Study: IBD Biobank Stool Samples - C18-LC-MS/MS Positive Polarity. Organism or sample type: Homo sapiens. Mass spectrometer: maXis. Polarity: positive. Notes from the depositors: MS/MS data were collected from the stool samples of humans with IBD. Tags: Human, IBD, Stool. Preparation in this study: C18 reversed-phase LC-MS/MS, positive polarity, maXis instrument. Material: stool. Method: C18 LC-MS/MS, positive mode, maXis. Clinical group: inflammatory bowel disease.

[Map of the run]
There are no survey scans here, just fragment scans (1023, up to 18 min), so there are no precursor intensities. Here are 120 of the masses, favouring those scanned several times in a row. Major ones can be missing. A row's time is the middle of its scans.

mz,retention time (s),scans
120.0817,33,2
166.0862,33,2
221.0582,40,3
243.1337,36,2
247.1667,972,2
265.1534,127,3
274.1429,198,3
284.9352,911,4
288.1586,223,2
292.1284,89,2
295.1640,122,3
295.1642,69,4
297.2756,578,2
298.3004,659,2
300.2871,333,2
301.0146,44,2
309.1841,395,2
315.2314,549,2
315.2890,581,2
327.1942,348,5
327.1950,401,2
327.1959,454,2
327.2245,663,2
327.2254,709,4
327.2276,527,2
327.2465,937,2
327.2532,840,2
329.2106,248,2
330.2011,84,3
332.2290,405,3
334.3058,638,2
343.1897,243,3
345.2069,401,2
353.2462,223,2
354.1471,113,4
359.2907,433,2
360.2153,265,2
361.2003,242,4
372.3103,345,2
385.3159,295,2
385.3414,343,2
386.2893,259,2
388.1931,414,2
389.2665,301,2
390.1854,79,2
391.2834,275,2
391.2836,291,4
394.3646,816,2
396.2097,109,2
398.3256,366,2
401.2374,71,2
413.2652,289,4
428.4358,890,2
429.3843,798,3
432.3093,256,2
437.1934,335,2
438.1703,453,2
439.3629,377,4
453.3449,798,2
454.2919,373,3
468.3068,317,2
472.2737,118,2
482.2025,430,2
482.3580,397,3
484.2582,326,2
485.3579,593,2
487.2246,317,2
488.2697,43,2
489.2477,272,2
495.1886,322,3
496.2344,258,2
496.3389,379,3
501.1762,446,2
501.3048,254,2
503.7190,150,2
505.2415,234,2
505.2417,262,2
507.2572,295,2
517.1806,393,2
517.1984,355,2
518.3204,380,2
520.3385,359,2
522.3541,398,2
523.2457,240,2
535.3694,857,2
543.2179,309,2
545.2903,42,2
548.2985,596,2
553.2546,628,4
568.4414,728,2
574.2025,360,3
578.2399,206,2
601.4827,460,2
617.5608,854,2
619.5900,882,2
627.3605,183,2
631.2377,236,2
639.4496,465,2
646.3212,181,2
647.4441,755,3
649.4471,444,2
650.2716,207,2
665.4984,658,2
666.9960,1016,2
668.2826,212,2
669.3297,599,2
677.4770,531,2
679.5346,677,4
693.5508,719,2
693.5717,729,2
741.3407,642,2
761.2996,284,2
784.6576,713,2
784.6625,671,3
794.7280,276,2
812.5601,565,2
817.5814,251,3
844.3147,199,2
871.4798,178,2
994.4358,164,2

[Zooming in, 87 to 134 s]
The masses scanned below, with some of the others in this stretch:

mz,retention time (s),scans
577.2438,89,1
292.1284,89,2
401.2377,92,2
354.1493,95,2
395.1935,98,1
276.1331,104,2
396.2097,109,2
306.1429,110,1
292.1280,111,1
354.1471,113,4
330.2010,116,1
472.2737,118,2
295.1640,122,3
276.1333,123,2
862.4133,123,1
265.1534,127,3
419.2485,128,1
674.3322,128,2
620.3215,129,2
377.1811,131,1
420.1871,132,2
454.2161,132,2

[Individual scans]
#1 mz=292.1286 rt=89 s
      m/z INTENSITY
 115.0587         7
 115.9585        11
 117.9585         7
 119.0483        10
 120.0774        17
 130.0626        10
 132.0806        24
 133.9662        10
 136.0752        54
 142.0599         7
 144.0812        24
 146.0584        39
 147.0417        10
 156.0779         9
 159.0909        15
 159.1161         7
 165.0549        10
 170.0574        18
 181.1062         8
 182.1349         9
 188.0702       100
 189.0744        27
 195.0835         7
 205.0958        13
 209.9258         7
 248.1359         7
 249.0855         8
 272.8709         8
Likely formula C14H17N3O4 ([M+H]+, ion C14H18N3O4+). Confidence 0.78.
Peaks: 249.0855 C12H13N2O4+ | 205.0958 C11H13N2O2+ | 188.0702 C11H10NO2+ | 170.0574 C8H10O4+• | 165.0549 C9H9O3+ | 159.1161 C12H15+ | 159.0909 C10H11N2+ | 146.0584 C9H8NO+ | 144.0812 C10H10N+ | 142.0599 C5H8N3O2+ | 136.0752 C8H10NO+ | 132.0806 C9H10N+ | 119.0483 C8H7O+
Structure candidates, most likely first: NC(CO)C(=O)NC(Cc1c[nH]c2ccccc12)C(=O)O as [M+H]+ (0.32) | 2-(ethenoxycarbonylamino)-3-(1H-indol-3-yl)propanoic acid, C=COC(=O)NC(Cc1c[nH]c2ccccc12)C(=O)O as [M+NH4]+ (0.11) | CC(NNC(Cc1c[nH]c2ccccc12)C(=O)O)C(=O)O as [M+H]+ (0.05) | Trp-Ser, NC(Cc1c[nH]c2ccccc12)C(=O)NC(CO)C(=O)O as [M+H]+ (0.03) | something else (0.49)

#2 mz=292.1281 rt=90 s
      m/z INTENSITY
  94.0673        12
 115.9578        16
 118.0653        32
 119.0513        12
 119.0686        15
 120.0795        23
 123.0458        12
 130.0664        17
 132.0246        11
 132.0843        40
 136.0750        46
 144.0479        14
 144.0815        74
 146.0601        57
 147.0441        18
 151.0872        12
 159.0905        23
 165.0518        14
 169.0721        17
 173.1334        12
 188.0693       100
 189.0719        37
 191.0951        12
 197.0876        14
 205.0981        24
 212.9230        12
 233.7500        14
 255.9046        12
Best ion formula, uncertain: C14H18N3O4+. Confidence 0.63. Likely class: Carboxylic acids and derivatives.
Peaks: 188.0693 C11H10NO2+ | 169.0721 C8H11NO3+• | 165.0518 C7H7N3O2+• | 159.0905 C10H11N2+ | 147.0441 C9H7O2+ | 146.0601 C9H8NO+ | 136.0750 C8H10NO+ | 120.0795 C8H10N+ | 118.0653 C8H8N+
Structure candidates for C14H17N3O4 [M+H]+, most likely first: NC(CO)C(=O)NC(Cc1c[nH]c2ccccc12)C(=O)O (0.32) | CC(NNC(Cc1c[nH]c2ccccc12)C(=O)O)C(=O)O (0.03) | something else (0.65)

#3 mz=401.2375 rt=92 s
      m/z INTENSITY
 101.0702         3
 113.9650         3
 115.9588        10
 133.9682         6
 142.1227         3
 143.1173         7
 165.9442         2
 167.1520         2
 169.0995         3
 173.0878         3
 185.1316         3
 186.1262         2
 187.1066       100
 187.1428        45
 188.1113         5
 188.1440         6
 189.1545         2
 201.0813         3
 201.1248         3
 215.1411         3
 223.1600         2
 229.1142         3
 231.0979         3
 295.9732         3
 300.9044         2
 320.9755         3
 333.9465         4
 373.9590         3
Likely formula C18H32N4O6 ([M+H]+, ion C18H33N4O6+). Confidence 0.74.
Peaks: 187.1428 C9H19N2O2+ | 187.1066 C8H15N2O3+ | 143.1173 C7H15N2O+
Structure candidates for C18H32N4O6 [M+H]+, most likely first: CCC(C)C(NC(=O)C(N)C(C)O)C(=O)N1CCCC1C(=O)NC(C)C(=O)O (in silico) (0.06) | CC(C)CC(NC(=O)C(N)C(C)O)C(=O)N1CCCC1C(=O)NC(C)C(=O)O (in silico) (0.03) | COC(=O)CNC(=O)C1CCCN1C(=O)C(CC(C)C)NC(=O)C(N)C(C)O (in silico) (0.03) | something else (0.88)

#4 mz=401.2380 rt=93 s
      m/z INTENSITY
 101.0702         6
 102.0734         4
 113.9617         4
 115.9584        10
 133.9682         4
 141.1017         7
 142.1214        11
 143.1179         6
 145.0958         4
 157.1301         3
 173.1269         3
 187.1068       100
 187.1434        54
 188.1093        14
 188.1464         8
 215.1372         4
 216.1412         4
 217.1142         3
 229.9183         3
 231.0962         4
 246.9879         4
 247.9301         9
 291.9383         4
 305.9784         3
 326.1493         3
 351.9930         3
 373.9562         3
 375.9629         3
Best ion formula, uncertain: C18H33N4O6+. Confidence 0.88.
Peaks: 215.1372 C10H19N2O3+ | 187.1434 C9H19N2O2+ | 187.1068 C8H15N2O3+ | 143.1179 C7H15N2O+ | 142.1214 C8H16NO+ | 141.1017 C7H13N2O+ | 101.0702 C4H9N2O+
Structure candidates for C18H32N4O6 [M+H]+, most likely first: CCC(C)C(NC(=O)C(N)C(C)O)C(=O)N1CCCC1C(=O)NC(C)C(=O)O (in silico) (0.06) | CC(C)CC(NC(=O)C(N)C(C)O)C(=O)N1CCCC1C(=O)NC(C)C(=O)O (in silico) (0.03) | COC(=O)CNC(=O)C1CCCN1C(=O)C(CC(C)C)NC(=O)C(N)C(C)O (in silico) (0.03) | something else (0.88)

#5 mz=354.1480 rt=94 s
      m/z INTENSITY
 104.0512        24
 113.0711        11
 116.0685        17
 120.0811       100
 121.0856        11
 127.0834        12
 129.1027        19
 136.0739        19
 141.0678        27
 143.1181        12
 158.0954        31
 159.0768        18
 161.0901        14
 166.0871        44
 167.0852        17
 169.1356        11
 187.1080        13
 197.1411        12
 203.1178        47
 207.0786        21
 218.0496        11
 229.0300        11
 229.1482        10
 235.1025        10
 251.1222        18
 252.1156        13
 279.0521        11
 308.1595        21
Fragments with one fitting formula: 161.0901 C6H13N2O3+, 158.0954 C11H12N+, 143.1181 C7H15N2O+, 129.1027 C6H13N2O+, 120.0811 C8H10N+, 113.0711 C5H9N2O+.

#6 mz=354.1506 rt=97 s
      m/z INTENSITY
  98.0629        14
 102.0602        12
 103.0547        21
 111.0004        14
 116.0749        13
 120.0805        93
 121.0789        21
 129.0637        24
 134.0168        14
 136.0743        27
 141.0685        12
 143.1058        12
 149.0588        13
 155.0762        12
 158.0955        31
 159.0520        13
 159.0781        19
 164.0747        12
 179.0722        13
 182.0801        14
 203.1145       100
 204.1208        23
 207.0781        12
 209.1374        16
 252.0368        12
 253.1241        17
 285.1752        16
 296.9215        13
Fragments with one fitting formula: 158.0955 C11H12N+, 120.0805 C8H10N+, 103.0547 C8H7+.

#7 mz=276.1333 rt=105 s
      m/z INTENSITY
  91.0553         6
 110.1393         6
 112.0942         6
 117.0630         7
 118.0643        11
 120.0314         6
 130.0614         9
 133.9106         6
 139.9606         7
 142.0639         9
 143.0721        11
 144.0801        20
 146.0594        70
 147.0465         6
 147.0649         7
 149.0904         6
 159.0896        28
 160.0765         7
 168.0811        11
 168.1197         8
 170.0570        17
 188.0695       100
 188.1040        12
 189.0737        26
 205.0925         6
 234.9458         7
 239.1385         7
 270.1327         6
Tentative formulas, best first: C14H18N3O3+, score 0.67. If right, neutral C14H17N3O3, [M+H]+. If C14H18N3O3+: peaks explained: 188.0695 C11H10NO2+, 168.0811 C12H10N+, 159.0896 C10H11N2+, 149.0904 C5H13N2O3+, 146.0594 C9H8NO+, 144.0801 C10H10N+, 142.0639 C10H8N+, 118.0643 C8H8N+.

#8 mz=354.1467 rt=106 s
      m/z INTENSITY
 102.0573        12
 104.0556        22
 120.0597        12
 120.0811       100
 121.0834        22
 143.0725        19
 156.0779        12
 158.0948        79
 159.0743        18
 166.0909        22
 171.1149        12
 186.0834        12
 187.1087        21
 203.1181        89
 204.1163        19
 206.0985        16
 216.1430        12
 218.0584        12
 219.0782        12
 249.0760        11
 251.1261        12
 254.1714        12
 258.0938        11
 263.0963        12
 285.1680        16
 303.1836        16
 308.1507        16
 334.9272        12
Best ion formula, uncertain: C16H24N3O4S+. This scan alone may not settle the call. Confidence 0.72.
Peaks: 263.0963 C14H17NO2S+• | 258.0938 C15H16NOS+ | 251.1261 C14H19O4+ | 219.0782 C8H15N2O3S+ | 218.0584 C7H12N3O3S+ | 206.0985 C12H16NS+ | 204.1163 C8H18N3OS+ | 203.1181 C12H15N2O+ | 187.1087 C11H13N3+• | 171.1149 C13H15+ | 159.0743 C6H11N2O3+ | 158.0948 C11H12N+ | 143.0725 C10H9N+• | 120.0811 C8H10N+
Structure candidates for C16H23N3O4S [M+H]+, most likely first: Phe-Met-Gly, CSCCC(NC(=O)C(N)Cc1ccccc1)C(=O)NCC(=O)O (0.24) | Met-Phe-Gly, CSCCC(N)C(=O)NC(Cc1ccccc1)C(=O)NCC(=O)O (0.11) | Phe-Gly-Met, CSCCC(NC(=O)CNC(=O)C(N)Cc1ccccc1)C(=O)O (0.04) | something else (0.61)

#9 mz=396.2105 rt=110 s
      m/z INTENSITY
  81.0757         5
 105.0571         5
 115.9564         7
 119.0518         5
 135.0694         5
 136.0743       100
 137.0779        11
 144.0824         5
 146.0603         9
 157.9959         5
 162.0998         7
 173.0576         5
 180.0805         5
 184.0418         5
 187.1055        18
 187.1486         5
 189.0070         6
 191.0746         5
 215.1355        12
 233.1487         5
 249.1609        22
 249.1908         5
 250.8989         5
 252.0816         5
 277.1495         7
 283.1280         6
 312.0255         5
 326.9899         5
Best ion formula, uncertain: C19H30N3O6+. Confidence 0.56.
Peaks: 283.1280 C13H19N2O5+ | 233.1487 C10H21N2O4+ | 187.1055 C8H15N2O3+ | 180.0805 C13H10N+ | 146.0603 C9H8NO+ | 136.0743 C8H10NO+
Structure candidates for C19H29N3O6 [M+H]+, most likely first: Tyr-Leu-Thr, CC(C)CC(NC(=O)C(N)Cc1ccc(O)cc1)C(=O)NC(C(=O)O)C(C)O (0.15) | Tyr-Thr-Ile, CCC(C)C(NC(=O)C(NC(=O)C(N)Cc1ccc(O)cc1)C(C)O)C(=O)O (0.05) | Tyr-Ile-Thr, CCC(C)C(NC(=O)C(N)Cc1ccc(O)cc1)C(=O)NC(C(=O)O)C(C)O (0.05) | something else (0.75)

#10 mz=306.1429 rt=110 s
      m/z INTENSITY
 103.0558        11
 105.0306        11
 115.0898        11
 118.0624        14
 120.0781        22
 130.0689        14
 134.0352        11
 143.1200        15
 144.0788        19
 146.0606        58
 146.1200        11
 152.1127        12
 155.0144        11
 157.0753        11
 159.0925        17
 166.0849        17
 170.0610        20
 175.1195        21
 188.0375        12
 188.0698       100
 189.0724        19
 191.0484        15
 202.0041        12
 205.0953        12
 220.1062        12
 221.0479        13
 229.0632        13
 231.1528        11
Best ion formula, uncertain: C15H20N3O4+. This scan alone may not settle the call.

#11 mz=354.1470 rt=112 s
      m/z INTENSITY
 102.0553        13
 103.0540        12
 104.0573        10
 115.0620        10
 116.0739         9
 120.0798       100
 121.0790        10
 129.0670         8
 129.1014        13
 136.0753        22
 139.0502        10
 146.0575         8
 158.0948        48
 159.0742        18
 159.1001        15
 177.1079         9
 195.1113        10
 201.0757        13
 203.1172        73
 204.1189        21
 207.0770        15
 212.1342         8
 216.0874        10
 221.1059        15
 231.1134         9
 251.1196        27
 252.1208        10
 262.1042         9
Likely formula C16H23N3O4S ([M+H]+, ion C16H24N3O4S+). Confidence 0.74.
Peaks: 262.1042 C14H16NO4+ | 251.1196 C13H19N2OS+ | 231.1134 C10H19N2O2S+ | 221.1059 C15H13N2+ | 207.0770 C7H15N2O3S+ | 203.1172 C12H15N2O+ | 195.1113 C10H15N2O2+ | 158.0948 C11H12N+ | 139.0502 C6H7N2O2+ | 136.0753 C8H10NO+ | 129.1014 C6H13N2O+ | 121.0790 C4H13N2S+ | 120.0798 C8H10N+ | 103.0540 C8H7+ | 102.0553 C4H8NO2+
Structure candidates for C16H23N3O4S [M+H]+, most likely first: Phe-Met-Gly, CSCCC(NC(=O)C(N)Cc1ccccc1)C(=O)NCC(=O)O (0.38) | Met-Phe-Gly, CSCCC(N)C(=O)NC(Cc1ccccc1)C(=O)NCC(=O)O (0.17) | Phe-Gly-Met, CSCCC(NC(=O)CNC(=O)C(N)Cc1ccccc1)C(=O)O (0.06) | something else (0.39)

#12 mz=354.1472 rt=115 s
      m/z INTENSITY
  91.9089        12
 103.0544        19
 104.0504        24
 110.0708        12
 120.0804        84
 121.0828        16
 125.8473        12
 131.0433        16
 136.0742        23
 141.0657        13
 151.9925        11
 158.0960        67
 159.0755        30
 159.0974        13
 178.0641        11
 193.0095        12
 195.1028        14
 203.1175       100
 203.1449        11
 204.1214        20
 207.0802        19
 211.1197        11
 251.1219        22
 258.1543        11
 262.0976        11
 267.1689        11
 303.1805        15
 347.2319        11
Best ion formula, uncertain: C16H24N3O4S+. Confidence 0.57.
Peaks: 267.1689 C14H23N2O3+ | 262.0976 C13H16N3OS+ | 211.1197 C11H17NO3+• | 203.1175 C12H15N2O+ | 195.1028 C8H19O3S+ | 159.0755 C6H11N2O3+ | 158.0960 C11H12N+ | 151.9925 C7H4O2S+• | 141.0657 C6H9N2O2+ | 136.0742 C8H10NO+ | 131.0433 C4H7N2O3+ | 120.0804 C8H10N+ | 110.0708 C5H8N3+ | 103.0544 C8H7+
Structure candidates for C16H23N3O4S [M+H]+, most likely first: Phe-Met-Gly, CSCCC(NC(=O)C(N)Cc1ccccc1)C(=O)NCC(=O)O (0.22) | Met-Phe-Gly, CSCCC(N)C(=O)NC(Cc1ccccc1)C(=O)NCC(=O)O (0.15) | Gly-Met-Phe, CSCCC(NC(=O)CN)C(=O)NC(Cc1ccccc1)C(=O)O (0.04) | Phe-Gly-Met, CSCCC(NC(=O)CNC(=O)C(N)Cc1ccccc1)C(=O)O (0.03) | Met-Gly-Phe, CSCCC(N)C(=O)NCC(=O)NC(Cc1ccccc1)C(=O)O (0.03) | something else (0.53)

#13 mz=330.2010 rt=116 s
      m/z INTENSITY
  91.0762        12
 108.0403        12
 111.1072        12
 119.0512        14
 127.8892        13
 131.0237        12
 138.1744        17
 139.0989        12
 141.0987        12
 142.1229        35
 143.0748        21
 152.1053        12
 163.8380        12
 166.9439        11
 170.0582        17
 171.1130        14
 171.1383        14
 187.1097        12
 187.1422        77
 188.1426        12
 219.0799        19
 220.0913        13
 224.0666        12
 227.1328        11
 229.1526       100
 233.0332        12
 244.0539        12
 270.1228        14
Best ion formula, uncertain: C15H28N3O5+. The call may need more than this one scan. Confidence 0.60.
Peaks: 229.1526 C11H21N2O3+ | 220.0913 C7H14N3O5+ | 187.1422 C9H19N2O2+ | 187.1097 C13H15O+ | 171.1383 C10H19O2+ | 171.1130 C8H15N2O2+ | 170.0582 C11H8NO+ | 152.1053 C9H14NO+ | 142.1229 C8H16NO+

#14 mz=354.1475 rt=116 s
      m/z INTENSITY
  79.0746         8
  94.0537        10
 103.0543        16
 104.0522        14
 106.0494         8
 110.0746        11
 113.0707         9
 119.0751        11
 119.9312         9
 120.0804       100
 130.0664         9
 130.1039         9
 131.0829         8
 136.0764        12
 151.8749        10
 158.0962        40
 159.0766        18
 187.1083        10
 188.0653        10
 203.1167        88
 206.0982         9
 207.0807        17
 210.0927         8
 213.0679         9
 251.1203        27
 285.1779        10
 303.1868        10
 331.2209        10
Likely formula C16H23N3O4S ([M+H]+, ion C16H24N3O4S+). Confidence 0.81.
Peaks: 251.1203 C13H19N2OS+ | 213.0679 C9H13N2O2S+ | 210.0927 C11H16NOS+ | 207.0807 C15H11O+ | 206.0982 C12H16NS+ | 203.1167 C12H15N2O+ | 188.0653 C6H10N3O4+ | 159.0766 C6H11N2O3+ | 158.0962 C11H12N+ | 120.0804 C8H10N+ | 113.0707 C5H9N2O+ | 106.0494 C3H8NO3+ | 104.0522 C4H10NS+ | 103.0543 C8H7+
Structure candidates for C16H23N3O4S [M+H]+, most likely first: Met-Phe-Gly, CSCCC(N)C(=O)NC(Cc1ccccc1)C(=O)NCC(=O)O (0.22) | Phe-Met-Gly, CSCCC(NC(=O)C(N)Cc1ccccc1)C(=O)NCC(=O)O (0.20) | Phe-Gly-Met, CSCCC(NC(=O)CNC(=O)C(N)Cc1ccccc1)C(=O)O (0.08) | something else (0.50)

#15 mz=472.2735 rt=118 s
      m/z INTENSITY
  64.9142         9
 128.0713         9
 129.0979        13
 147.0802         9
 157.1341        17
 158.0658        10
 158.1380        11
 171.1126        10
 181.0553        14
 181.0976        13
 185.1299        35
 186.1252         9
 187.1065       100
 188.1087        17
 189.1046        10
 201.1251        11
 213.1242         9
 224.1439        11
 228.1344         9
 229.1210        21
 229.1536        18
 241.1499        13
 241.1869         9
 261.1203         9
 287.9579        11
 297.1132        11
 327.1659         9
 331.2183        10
Likely formula C21H37N5O7 ([M+H]+, ion C21H38N5O7+). This scan alone may not settle the call. Confidence 0.75.
Peaks: 241.1499 C7H21N4O5+ | 229.1536 C11H21N2O3+ | 229.1210 C15H17O2+ | 187.1065 C8H15N2O3+ | 171.1126 C8H15N2O2+ | 158.1380 C6H16N5+ | 147.0802 C10H11O+

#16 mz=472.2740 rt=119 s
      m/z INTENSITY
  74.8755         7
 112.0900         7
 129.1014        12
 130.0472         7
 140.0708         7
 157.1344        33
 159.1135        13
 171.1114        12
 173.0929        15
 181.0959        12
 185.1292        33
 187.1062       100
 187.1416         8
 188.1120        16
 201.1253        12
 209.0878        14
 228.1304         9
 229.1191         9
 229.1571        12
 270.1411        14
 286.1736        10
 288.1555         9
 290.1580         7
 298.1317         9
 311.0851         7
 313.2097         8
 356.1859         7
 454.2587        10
Likely formula C21H37N5O7 ([M+H]+, ion C21H38N5O7+). Confidence 0.80. Likely class: Polypeptides. This scan alone may not settle the call.
Peaks: 313.2097 C16H29N2O4+ | 290.1580 C13H24NO6+ | 286.1736 C13H24N3O4+ | 229.1571 C16H21O+ | 228.1304 C5H18N5O5+ | 209.0878 C5H13N4O5+ | 201.1253 C14H17O+ | 187.1062 C8H15N2O3+ | 181.0959 C9H13N2O2+ | 173.0929 C10H11N3+• | 171.1114 C8H15N2O2+ | 140.0708 C7H10NO2+ | 129.1014 C6H13N2O+

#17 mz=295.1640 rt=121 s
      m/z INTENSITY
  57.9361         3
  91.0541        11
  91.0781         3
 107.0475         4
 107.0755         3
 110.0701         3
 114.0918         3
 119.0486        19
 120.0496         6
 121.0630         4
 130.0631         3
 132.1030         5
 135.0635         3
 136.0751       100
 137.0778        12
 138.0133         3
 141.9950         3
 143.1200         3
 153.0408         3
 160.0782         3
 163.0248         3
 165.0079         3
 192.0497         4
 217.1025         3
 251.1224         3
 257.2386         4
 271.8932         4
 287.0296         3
Likely formula C15H22N2O4 ([M+H]+, ion C15H23N2O4+). This scan alone may not settle the call. Confidence 0.76.
Peaks: 136.0751 C8H10NO+ | 121.0630 C8H9O+ | 119.0486 C8H7O+ | 107.0475 C7H7O+ | 91.0541 C7H7+

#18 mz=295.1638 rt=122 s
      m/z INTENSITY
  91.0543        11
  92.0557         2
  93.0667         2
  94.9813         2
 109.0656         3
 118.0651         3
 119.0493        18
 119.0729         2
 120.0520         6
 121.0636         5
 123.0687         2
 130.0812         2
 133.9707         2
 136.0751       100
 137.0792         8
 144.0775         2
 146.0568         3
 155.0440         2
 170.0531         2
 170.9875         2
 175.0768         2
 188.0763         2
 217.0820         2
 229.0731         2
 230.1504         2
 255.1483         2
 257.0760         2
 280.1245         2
C15H22N2O4, [M+H]+: H-Tyr-Leu-OH or an isomer (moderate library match). CC(C)CC(NC(=O)C(N)Cc1ccc(O)cc1)C(=O)O Alternative with the same formula: H-Tyr-Ile-OH (CCC(C)C(NC(=O)C(N)Cc1ccc(O)cc1)C(=O)O). Belongs to Carboxylic acids and derivatives.
Peaks: 136.0751 C8H10NO+ | 121.0636 C8H9O+ | 119.0493 C8H7O+ | 91.0543 C7H7+

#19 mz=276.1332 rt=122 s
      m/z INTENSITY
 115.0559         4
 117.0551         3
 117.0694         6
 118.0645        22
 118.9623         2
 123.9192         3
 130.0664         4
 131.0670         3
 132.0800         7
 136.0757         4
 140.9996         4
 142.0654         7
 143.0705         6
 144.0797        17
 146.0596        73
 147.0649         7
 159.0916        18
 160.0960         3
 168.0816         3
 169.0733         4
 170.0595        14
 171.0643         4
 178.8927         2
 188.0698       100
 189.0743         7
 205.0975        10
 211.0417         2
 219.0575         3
[M+H]+ of C14H17N3O3; a weak lead is Alanyl-tryptophan, CC(N)C(=O)NC(Cc1c[nH]c2ccccc12)C(=O)O or something close to it. Confidence 0.70. Likely class: Carboxylic acids and derivatives.
Peaks: 205.0975 C11H13N2O2+ | 188.0698 C11H10NO2+ | 170.0595 C11H8NO+ | 159.0916 C10H11N2+ | 146.0596 C9H8NO+ | 144.0797 C10H10N+ | 143.0705 C7H11O3+ | 142.0654 C10H8N+ | 132.0800 C9H10N+ | 118.0645 C8H8N+ | 117.0694 C9H9+

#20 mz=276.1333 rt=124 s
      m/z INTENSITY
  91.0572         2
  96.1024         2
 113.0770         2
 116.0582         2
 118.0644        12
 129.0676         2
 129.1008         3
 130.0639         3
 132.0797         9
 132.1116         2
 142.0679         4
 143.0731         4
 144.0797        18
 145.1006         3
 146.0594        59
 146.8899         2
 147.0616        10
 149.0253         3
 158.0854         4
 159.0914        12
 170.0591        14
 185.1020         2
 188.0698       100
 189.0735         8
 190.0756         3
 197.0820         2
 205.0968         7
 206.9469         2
Likely Alanyl-tryptophan, CC(N)C(=O)NC(Cc1c[nH]c2ccccc12)C(=O)O or a close isomer (C14H17N3O3, [M+H]+). Confidence 0.70. Likely class: Carboxylic acids and derivatives.
Peaks: 205.0968 C11H13N2O2+ | 188.0698 C11H10NO2+ | 170.0591 C11H8NO+ | 159.0914 C10H11N2+ | 146.0594 C9H8NO+ | 144.0797 C10H10N+ | 132.0797 C9H10N+ | 118.0644 C8H8N+

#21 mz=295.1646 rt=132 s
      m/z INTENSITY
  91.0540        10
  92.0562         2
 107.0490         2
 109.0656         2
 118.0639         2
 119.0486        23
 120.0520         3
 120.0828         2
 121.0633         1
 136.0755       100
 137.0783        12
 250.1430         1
Putatively H-Tyr-Leu-OH (C15H22N2O4, [M+H]+): CC(C)CC(NC(=O)C(N)Cc1ccc(O)cc1)C(=O)O The isomer H-Tyr-Ile-OH (CCC(C)C(NC(=O)C(N)Cc1ccc(O)cc1)C(=O)O) fits about as well. Compound class: Carboxylic acids and derivatives.
Peaks: 250.1430 C14H20NO3+ | 136.0755 C8H10NO+ | 121.0633 C8H9O+ | 119.0486 C8H7O+ | 91.0540 C7H7+

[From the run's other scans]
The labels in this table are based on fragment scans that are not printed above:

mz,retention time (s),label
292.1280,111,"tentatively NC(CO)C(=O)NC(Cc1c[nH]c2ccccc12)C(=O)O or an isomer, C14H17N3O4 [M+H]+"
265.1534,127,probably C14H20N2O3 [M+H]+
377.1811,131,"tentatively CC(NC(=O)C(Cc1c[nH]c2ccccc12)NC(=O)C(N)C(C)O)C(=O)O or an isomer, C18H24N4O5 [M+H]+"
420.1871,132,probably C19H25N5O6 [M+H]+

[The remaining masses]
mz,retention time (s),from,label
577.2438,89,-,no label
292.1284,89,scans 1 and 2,probably C14H17N3O4 [M+H]+
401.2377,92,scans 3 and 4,probably C18H32N4O6 [M+H]+
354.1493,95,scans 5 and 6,no label
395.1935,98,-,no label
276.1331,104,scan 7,no label
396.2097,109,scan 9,tentatively C19H30N3O6+
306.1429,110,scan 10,tentatively C15H20N3O4+
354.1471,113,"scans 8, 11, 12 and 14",probably C16H23N3O4S [M+H]+
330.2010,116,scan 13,tentatively C15H28N3O5+
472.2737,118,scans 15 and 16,probably C21H37N5O7 [M+H]+
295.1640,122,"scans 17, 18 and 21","putatively H-Tyr-Leu-OH or an isomer, C15H22N2O4 [M+H]+"
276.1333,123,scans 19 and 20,"likely Alanyl-tryptophan or an isomer, C14H17N3O3 [M+H]+"
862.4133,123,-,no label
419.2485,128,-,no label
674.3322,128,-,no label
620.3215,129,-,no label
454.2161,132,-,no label